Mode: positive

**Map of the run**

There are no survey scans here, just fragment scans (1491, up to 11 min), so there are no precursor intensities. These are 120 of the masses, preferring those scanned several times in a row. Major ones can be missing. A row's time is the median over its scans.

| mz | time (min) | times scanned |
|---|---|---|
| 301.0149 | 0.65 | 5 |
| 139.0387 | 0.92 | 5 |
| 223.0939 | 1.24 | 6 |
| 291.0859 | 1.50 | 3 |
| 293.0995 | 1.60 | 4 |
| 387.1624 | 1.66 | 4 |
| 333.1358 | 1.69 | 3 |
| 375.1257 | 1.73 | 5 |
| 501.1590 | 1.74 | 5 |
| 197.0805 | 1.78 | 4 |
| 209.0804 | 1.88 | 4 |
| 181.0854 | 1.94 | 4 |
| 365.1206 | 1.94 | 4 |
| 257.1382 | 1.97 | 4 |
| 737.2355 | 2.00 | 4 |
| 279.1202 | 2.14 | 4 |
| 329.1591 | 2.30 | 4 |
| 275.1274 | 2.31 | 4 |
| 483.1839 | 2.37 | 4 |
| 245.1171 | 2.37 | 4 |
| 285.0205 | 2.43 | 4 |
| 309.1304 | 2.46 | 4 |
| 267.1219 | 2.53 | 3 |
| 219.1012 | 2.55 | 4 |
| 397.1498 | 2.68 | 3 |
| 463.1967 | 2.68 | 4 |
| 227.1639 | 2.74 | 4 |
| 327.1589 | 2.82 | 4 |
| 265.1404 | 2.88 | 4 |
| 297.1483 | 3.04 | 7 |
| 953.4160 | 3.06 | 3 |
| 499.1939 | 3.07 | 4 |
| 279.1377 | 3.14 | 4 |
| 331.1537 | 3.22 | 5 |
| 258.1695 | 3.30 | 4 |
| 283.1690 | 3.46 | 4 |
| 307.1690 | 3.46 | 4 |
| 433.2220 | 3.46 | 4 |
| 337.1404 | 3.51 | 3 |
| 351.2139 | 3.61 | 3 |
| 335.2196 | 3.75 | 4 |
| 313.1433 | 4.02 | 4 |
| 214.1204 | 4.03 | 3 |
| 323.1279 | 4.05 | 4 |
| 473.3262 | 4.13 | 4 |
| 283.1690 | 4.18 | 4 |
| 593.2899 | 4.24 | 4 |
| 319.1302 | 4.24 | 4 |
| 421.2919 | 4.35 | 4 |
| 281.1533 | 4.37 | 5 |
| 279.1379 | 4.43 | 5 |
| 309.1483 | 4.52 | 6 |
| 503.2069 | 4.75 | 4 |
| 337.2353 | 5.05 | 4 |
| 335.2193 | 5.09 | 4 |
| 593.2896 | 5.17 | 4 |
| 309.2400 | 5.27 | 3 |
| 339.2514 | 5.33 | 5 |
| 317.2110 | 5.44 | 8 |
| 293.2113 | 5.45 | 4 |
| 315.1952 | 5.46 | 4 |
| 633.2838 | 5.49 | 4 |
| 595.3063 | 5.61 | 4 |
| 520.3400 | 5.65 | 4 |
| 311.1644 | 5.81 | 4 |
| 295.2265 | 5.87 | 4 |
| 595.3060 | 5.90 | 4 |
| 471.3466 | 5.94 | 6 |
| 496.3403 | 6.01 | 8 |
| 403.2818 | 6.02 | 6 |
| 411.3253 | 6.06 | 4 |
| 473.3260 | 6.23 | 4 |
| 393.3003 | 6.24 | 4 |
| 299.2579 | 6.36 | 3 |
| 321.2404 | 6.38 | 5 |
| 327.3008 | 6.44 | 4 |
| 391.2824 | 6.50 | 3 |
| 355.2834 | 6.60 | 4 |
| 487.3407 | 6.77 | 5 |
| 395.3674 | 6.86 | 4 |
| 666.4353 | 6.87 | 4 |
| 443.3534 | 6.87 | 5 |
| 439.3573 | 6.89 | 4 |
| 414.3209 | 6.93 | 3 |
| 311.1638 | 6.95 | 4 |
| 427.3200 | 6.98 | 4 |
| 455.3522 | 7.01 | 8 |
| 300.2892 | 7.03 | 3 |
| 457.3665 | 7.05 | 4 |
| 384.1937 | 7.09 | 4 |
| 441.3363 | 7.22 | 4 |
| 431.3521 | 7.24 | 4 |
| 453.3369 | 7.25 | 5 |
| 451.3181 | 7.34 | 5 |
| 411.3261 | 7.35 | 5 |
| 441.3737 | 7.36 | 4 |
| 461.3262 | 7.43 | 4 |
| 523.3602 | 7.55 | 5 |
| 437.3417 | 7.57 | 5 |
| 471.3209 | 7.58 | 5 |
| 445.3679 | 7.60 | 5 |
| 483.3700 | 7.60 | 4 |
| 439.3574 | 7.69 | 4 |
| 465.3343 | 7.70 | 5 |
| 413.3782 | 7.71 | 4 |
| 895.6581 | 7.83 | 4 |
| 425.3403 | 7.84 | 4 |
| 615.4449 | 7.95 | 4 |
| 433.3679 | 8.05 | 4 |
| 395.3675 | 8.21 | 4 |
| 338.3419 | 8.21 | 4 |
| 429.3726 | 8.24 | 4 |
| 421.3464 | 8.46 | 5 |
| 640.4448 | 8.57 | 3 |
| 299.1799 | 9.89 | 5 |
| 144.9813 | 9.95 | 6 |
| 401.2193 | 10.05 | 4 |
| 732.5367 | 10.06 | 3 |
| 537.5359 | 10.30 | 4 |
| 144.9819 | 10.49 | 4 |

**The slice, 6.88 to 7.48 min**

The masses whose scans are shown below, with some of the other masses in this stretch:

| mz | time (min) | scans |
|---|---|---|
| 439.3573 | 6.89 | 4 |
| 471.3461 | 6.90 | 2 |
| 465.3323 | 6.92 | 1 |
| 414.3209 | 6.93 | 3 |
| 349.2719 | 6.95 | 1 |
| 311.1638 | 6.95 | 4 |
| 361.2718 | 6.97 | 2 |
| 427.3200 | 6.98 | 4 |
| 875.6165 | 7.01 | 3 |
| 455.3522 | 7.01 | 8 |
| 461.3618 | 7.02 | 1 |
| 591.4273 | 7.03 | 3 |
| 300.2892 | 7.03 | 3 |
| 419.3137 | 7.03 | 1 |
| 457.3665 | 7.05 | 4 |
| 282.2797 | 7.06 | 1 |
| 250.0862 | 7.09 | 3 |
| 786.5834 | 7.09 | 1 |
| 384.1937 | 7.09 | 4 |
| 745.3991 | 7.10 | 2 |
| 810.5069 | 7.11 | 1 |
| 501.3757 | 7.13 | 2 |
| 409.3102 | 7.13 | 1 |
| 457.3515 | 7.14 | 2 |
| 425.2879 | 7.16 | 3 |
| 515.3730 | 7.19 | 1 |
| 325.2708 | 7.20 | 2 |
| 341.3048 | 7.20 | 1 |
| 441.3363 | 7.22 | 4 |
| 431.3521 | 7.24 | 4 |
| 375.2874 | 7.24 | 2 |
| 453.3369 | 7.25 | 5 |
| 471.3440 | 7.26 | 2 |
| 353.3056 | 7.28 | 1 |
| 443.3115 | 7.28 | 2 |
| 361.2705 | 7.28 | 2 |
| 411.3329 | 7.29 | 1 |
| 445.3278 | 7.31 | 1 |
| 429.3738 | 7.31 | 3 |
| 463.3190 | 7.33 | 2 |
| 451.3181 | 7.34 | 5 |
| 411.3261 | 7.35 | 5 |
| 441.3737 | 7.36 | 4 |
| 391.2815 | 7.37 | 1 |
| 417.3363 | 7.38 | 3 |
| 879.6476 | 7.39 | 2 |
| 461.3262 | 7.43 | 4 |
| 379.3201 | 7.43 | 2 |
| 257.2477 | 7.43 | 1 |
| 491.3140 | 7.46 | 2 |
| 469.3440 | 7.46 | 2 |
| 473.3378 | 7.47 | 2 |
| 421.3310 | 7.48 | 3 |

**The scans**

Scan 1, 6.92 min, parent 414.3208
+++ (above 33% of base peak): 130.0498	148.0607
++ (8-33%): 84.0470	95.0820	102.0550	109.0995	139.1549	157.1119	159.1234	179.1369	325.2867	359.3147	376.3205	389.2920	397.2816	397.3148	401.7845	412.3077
Likely Glu-C18:0, CCCCCCCCCCCCCCCCCC(=O)NC(CCC(=O)O)C(=O)O or a close isomer (C23H43NO5, [M+H]+). Class: Carboxylic acids and derivatives.
Peak assignments:
102.0550 C4H8NO2+
130.0498 C5H8NO3+
148.0607 C5H10NO4+
359.3147 C21H43O4+ (loss of C2HNO)
Candidates for C23H43NO5 [M+H]+, with the chance of each:
Glu-C18:0, CCCCCCCCCCCCCCCCCC(=O)NC(CCC(=O)O)C(=O)O: 0.43
none of these: 0.57

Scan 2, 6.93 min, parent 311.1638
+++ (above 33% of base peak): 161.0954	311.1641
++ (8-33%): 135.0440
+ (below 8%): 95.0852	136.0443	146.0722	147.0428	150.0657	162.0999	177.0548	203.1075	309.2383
[M+H]+, C20H22O3, COc1ccc(C(=O)CC(=O)c2ccc(C(C)(C)C)cc2)cc1, Avobenzone [level 2]. Belongs to Linear 1,3-diarylpropanoids.
Peak assignments:
135.0440 C8H7O2+ methylenedioxybenzyl or methoxybenzoyl
161.0954 C11H13O+ (*C(=O)c1ccc(C(C)(C)C)cc1)
177.0548 C10H9O3+ (*C(=O)CC(=O)c1ccc(OC)cc1)
311.1641 precursor

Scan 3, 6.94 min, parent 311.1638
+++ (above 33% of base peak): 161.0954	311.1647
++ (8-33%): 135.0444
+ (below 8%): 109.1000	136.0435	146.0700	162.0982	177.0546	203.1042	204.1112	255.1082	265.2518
Neutral formula C20H22O3 ([M+H]+); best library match Avobenzone, SMILES COc1ccc(C(=O)CC(=O)c2ccc(C(C)(C)C)cc2)cc1.
Peak assignments:
109.1000 C8H13+
135.0444 C8H7O2+ methylenedioxybenzyl or methoxybenzoyl
161.0954 C11H13O+ (*C(=O)c1ccc(C(C)(C)C)cc1)
177.0546 C10H9O3+ (*C(=O)CC(=O)c1ccc(OC)cc1)

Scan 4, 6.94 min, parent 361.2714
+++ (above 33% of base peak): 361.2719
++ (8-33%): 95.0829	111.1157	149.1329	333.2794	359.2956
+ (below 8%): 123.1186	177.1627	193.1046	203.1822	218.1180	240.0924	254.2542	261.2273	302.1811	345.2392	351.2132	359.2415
Ion formula probably C21H38NaO3+. Another ion of the same compound would help confirm this.

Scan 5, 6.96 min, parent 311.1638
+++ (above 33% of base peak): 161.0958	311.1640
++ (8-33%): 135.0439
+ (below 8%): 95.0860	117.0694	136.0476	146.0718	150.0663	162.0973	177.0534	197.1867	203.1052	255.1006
Putatively Avobenzone (C20H22O3, [M+H]+): COc1ccc(C(=O)CC(=O)c2ccc(C(C)(C)C)cc2)cc1.
Peak assignments:
117.0694 C9H9+ (loss of C11H14O3)
135.0439 C8H7O2+ methylenedioxybenzyl or methoxybenzoyl
161.0958 C11H13O+ (*C(=O)c1ccc(C(C)(C)C)cc1)
177.0534 C10H9O3+ (*C(=O)CC(=O)c1ccc(OC)cc1)
311.1640 precursor

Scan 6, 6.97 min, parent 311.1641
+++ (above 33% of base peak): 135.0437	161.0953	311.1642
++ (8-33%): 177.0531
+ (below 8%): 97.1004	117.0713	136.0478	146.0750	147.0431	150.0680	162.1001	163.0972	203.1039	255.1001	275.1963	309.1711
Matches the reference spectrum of Avobenzone. Formula C20H22O3, ion [M+H]+, structure COc1ccc(C(=O)CC(=O)c2ccc(C(C)(C)C)cc2)cc1. (Phenylpropanoids and polyketides > Linear 1,3-diarylpropanoids).
Peak assignments:
135.0437 C8H7O2+ methylenedioxybenzyl or methoxybenzoyl
161.0953 C11H13O+ (*C(=O)c1ccc(C(C)(C)C)cc1)
311.1642 precursor

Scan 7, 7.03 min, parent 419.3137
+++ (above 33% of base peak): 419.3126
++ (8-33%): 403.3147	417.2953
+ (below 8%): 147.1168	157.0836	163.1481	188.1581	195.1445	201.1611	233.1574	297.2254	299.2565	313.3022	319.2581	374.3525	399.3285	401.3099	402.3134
Small ions: 163.1481 C12H19+, 147.1168 C11H15+.

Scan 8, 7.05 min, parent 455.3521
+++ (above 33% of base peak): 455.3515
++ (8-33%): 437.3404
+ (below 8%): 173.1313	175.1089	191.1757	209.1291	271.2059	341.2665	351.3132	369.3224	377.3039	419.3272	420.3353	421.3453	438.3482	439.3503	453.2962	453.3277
Composition C30H47O3+; not identified further.
Peak assignments:
173.1313 C13H17+
271.2059 C19H27O+ (loss of C11H20O2)
377.3039 C24H41O3+ (loss of C6H6)
437.3404 C30H45O2+ (loss of H2O)
438.3482 C30H46O2+•
455.3515 precursor

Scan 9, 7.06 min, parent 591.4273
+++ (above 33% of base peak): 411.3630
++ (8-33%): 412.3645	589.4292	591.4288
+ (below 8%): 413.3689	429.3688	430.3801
Ion C35H59O7+, likely [M+H]+ of C35H58O7; structure open.
Peak assignments:
411.3630 C29H47O+ (loss of C6H12O6)
591.4288 precursor
Candidates for C35H58O7 [M+H]+, with the chance of each:
CCC(CCC(C)C1CCC2C3C(=O)C=C4CC(OC5OC(CO)C(O)C(O)C5O)CCC4(C)C3CCC12C)C(C)C: 0.47
none of these: 0.53

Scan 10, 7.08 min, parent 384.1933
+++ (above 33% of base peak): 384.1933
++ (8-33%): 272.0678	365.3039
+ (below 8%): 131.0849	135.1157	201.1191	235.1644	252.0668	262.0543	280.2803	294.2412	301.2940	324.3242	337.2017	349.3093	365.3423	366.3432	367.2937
Composition C24H27NNaO2+; not identified further. Another ion of the same compound would help confirm this.

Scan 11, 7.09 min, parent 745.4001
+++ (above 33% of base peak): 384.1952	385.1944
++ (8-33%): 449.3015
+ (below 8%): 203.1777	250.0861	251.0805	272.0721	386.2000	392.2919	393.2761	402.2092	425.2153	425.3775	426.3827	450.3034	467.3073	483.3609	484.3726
Composition C48H54N2NaO4+; not identified further. Class: Benzene and substituted derivatives.
Peak assignments:
250.0861 C16H12NO2+
384.1952 C26H26NO2+
385.1944 C30H25+
449.3015 C28H42NaO3+

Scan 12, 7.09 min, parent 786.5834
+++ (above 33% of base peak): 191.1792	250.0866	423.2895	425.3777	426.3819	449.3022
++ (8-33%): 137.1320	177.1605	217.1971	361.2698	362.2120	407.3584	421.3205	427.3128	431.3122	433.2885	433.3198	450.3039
Small ions: 137.1320 C10H17+.

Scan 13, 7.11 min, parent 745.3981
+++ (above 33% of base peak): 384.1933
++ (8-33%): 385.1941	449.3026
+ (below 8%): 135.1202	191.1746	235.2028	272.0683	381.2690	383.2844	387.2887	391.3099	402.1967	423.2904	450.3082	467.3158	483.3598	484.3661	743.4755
Composition C48H54N2NaO4+; not identified further. A better scan would help confirm this.
Peak assignments:
235.2028 C14H28NaO+
272.0683 C16H11NNaO2+
384.1933 C24H27NNaO2+
387.2887 C25H39O3+
423.2904 C28H39O3+

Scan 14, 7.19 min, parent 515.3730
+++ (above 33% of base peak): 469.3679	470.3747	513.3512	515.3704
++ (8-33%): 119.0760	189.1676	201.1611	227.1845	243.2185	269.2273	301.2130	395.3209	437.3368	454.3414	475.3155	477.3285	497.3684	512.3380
Ion C32H51O5+, likely [M+H]+ of C32H50O5; structure open.

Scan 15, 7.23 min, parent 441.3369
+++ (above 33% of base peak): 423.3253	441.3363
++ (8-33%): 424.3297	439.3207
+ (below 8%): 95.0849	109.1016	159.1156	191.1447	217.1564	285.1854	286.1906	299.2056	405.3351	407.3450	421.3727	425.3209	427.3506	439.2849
Composition C29H45O3+; not identified further.
Peak assignments:
95.0849 C7H11+
109.1016 C8H13+
159.1156 C12H15+
285.1854 C19H25O2+ (loss of C10H20O)
423.3253 C29H43O2+ (loss of H2O)
441.3363 precursor

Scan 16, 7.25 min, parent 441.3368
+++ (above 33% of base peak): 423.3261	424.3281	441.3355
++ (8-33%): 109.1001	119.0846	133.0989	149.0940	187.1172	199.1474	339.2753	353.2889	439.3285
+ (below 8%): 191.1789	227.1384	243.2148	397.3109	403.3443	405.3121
Composition C29H45O3+; not identified further.
Peak assignments:
109.1001 C8H13+
119.0846 C9H11+
191.1789 C14H23+
199.1474 C15H19+
397.3109 C27H41O2+ (loss of C2H4O)
423.3261 C29H43O2+ (loss of H2O)
441.3355 precursor

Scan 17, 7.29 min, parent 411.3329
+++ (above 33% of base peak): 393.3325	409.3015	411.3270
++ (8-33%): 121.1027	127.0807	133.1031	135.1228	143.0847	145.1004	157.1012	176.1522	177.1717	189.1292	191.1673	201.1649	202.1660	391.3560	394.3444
Small ions: 157.1012 C12H13+, 145.1004 C11H13+, 143.0847 C11H11+.

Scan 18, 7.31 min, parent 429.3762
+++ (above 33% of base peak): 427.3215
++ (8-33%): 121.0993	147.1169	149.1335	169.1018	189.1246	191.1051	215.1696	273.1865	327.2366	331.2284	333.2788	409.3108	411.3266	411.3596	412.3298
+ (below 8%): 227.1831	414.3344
Small ions: 147.1169 C11H15+.

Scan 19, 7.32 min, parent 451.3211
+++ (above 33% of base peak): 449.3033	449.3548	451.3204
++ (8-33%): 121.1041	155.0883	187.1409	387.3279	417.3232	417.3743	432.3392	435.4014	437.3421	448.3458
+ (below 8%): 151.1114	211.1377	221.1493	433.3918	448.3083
Ion formula probably C30H43O3+. May be an in-source fragment.

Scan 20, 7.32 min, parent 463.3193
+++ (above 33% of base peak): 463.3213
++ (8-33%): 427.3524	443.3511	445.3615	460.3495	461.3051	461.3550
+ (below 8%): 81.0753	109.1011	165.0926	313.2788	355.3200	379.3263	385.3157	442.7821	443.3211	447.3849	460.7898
Small ions: 109.1011 C8H13+.

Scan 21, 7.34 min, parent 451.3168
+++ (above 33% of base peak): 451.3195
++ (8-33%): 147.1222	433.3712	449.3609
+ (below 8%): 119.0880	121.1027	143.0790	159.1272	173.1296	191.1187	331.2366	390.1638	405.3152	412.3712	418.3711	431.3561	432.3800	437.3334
Not annotated.

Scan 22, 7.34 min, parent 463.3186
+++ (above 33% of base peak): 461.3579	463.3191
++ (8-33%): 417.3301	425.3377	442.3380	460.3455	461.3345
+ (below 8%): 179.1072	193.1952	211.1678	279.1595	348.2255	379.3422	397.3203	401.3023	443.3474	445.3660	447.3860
Ion formula probably C29H44NaO3+. Another ion of the same compound would help confirm this.

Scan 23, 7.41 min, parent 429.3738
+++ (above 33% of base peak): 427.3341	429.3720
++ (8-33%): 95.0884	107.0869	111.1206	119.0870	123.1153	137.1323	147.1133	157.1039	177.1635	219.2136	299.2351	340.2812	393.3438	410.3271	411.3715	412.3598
Ion formula probably C29H49O2+. A better scan would help confirm this. Some main peaks are unassigned, so the spectrum may be mixed.

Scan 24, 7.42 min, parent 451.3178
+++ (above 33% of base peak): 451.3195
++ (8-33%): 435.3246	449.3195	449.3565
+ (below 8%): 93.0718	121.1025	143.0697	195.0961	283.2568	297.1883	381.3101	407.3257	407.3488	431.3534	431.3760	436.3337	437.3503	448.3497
Ion formula probably C28H44NaO3+.

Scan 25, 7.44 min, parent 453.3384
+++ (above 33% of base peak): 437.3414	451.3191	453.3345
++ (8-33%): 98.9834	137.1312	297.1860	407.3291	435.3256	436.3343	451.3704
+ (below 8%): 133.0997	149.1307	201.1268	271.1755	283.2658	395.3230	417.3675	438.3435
Composition C30H45O3+; not identified further. A better scan would help confirm this.

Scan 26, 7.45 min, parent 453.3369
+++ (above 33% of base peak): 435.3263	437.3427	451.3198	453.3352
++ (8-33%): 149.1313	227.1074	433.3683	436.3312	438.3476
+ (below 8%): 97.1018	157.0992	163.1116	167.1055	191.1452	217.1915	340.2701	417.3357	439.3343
Composition C30H45O3+; not identified further.

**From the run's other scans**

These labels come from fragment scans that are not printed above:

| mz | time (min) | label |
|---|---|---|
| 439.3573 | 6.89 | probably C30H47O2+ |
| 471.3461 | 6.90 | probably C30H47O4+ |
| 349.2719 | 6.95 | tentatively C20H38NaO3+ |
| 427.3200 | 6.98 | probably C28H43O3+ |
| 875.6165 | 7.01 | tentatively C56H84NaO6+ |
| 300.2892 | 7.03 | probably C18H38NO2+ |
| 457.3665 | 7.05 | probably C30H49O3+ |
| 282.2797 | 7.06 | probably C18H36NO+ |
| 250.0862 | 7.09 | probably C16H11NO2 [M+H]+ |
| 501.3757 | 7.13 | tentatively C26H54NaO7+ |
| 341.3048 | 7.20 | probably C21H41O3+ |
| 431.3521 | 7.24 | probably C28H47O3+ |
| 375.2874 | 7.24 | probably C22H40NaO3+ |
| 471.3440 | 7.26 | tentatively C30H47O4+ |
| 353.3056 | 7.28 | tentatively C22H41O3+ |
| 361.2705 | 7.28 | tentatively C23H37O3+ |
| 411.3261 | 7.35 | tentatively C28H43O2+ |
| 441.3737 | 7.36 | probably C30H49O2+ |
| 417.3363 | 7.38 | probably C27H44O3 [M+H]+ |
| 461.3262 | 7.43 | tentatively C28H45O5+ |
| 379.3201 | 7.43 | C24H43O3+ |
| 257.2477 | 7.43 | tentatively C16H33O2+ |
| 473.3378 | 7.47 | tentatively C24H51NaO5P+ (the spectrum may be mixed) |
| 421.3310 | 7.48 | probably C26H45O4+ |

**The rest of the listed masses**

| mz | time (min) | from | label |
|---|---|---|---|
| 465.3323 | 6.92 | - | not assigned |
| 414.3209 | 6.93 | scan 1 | likely Glu-C18:0 or an isomer, C23H43NO5 [M+H]+ |
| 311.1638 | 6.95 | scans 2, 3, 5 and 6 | putatively Avobenzone, C20H22O3 [M+H]+ |
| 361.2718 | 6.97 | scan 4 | tentatively C21H38NaO3+ |
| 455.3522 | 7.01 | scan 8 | C30H47O3+ |
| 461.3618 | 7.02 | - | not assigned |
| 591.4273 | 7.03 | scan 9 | probably C35H58O7 [M+H]+ |
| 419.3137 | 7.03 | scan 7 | not assigned |
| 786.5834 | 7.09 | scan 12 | not assigned |
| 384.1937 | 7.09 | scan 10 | probably C24H27NNaO2+ |
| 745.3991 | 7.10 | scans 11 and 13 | C48H54N2NaO4+ |
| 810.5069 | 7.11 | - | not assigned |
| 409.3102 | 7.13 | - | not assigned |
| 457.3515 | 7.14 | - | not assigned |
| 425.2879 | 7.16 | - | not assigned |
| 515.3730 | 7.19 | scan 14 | probably C32H50O5 [M+H]+ |
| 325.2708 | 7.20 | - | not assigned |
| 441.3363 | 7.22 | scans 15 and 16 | C29H45O3+ |
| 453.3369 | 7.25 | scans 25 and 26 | probably C30H45O3+ |
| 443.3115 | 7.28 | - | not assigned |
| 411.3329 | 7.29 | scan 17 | not assigned |
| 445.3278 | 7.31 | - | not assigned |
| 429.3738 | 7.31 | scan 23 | tentatively C29H49O2+ (the spectrum may be mixed) |
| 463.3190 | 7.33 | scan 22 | tentatively C29H44NaO3+ |
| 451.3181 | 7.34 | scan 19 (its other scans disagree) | tentatively C30H43O3+ |
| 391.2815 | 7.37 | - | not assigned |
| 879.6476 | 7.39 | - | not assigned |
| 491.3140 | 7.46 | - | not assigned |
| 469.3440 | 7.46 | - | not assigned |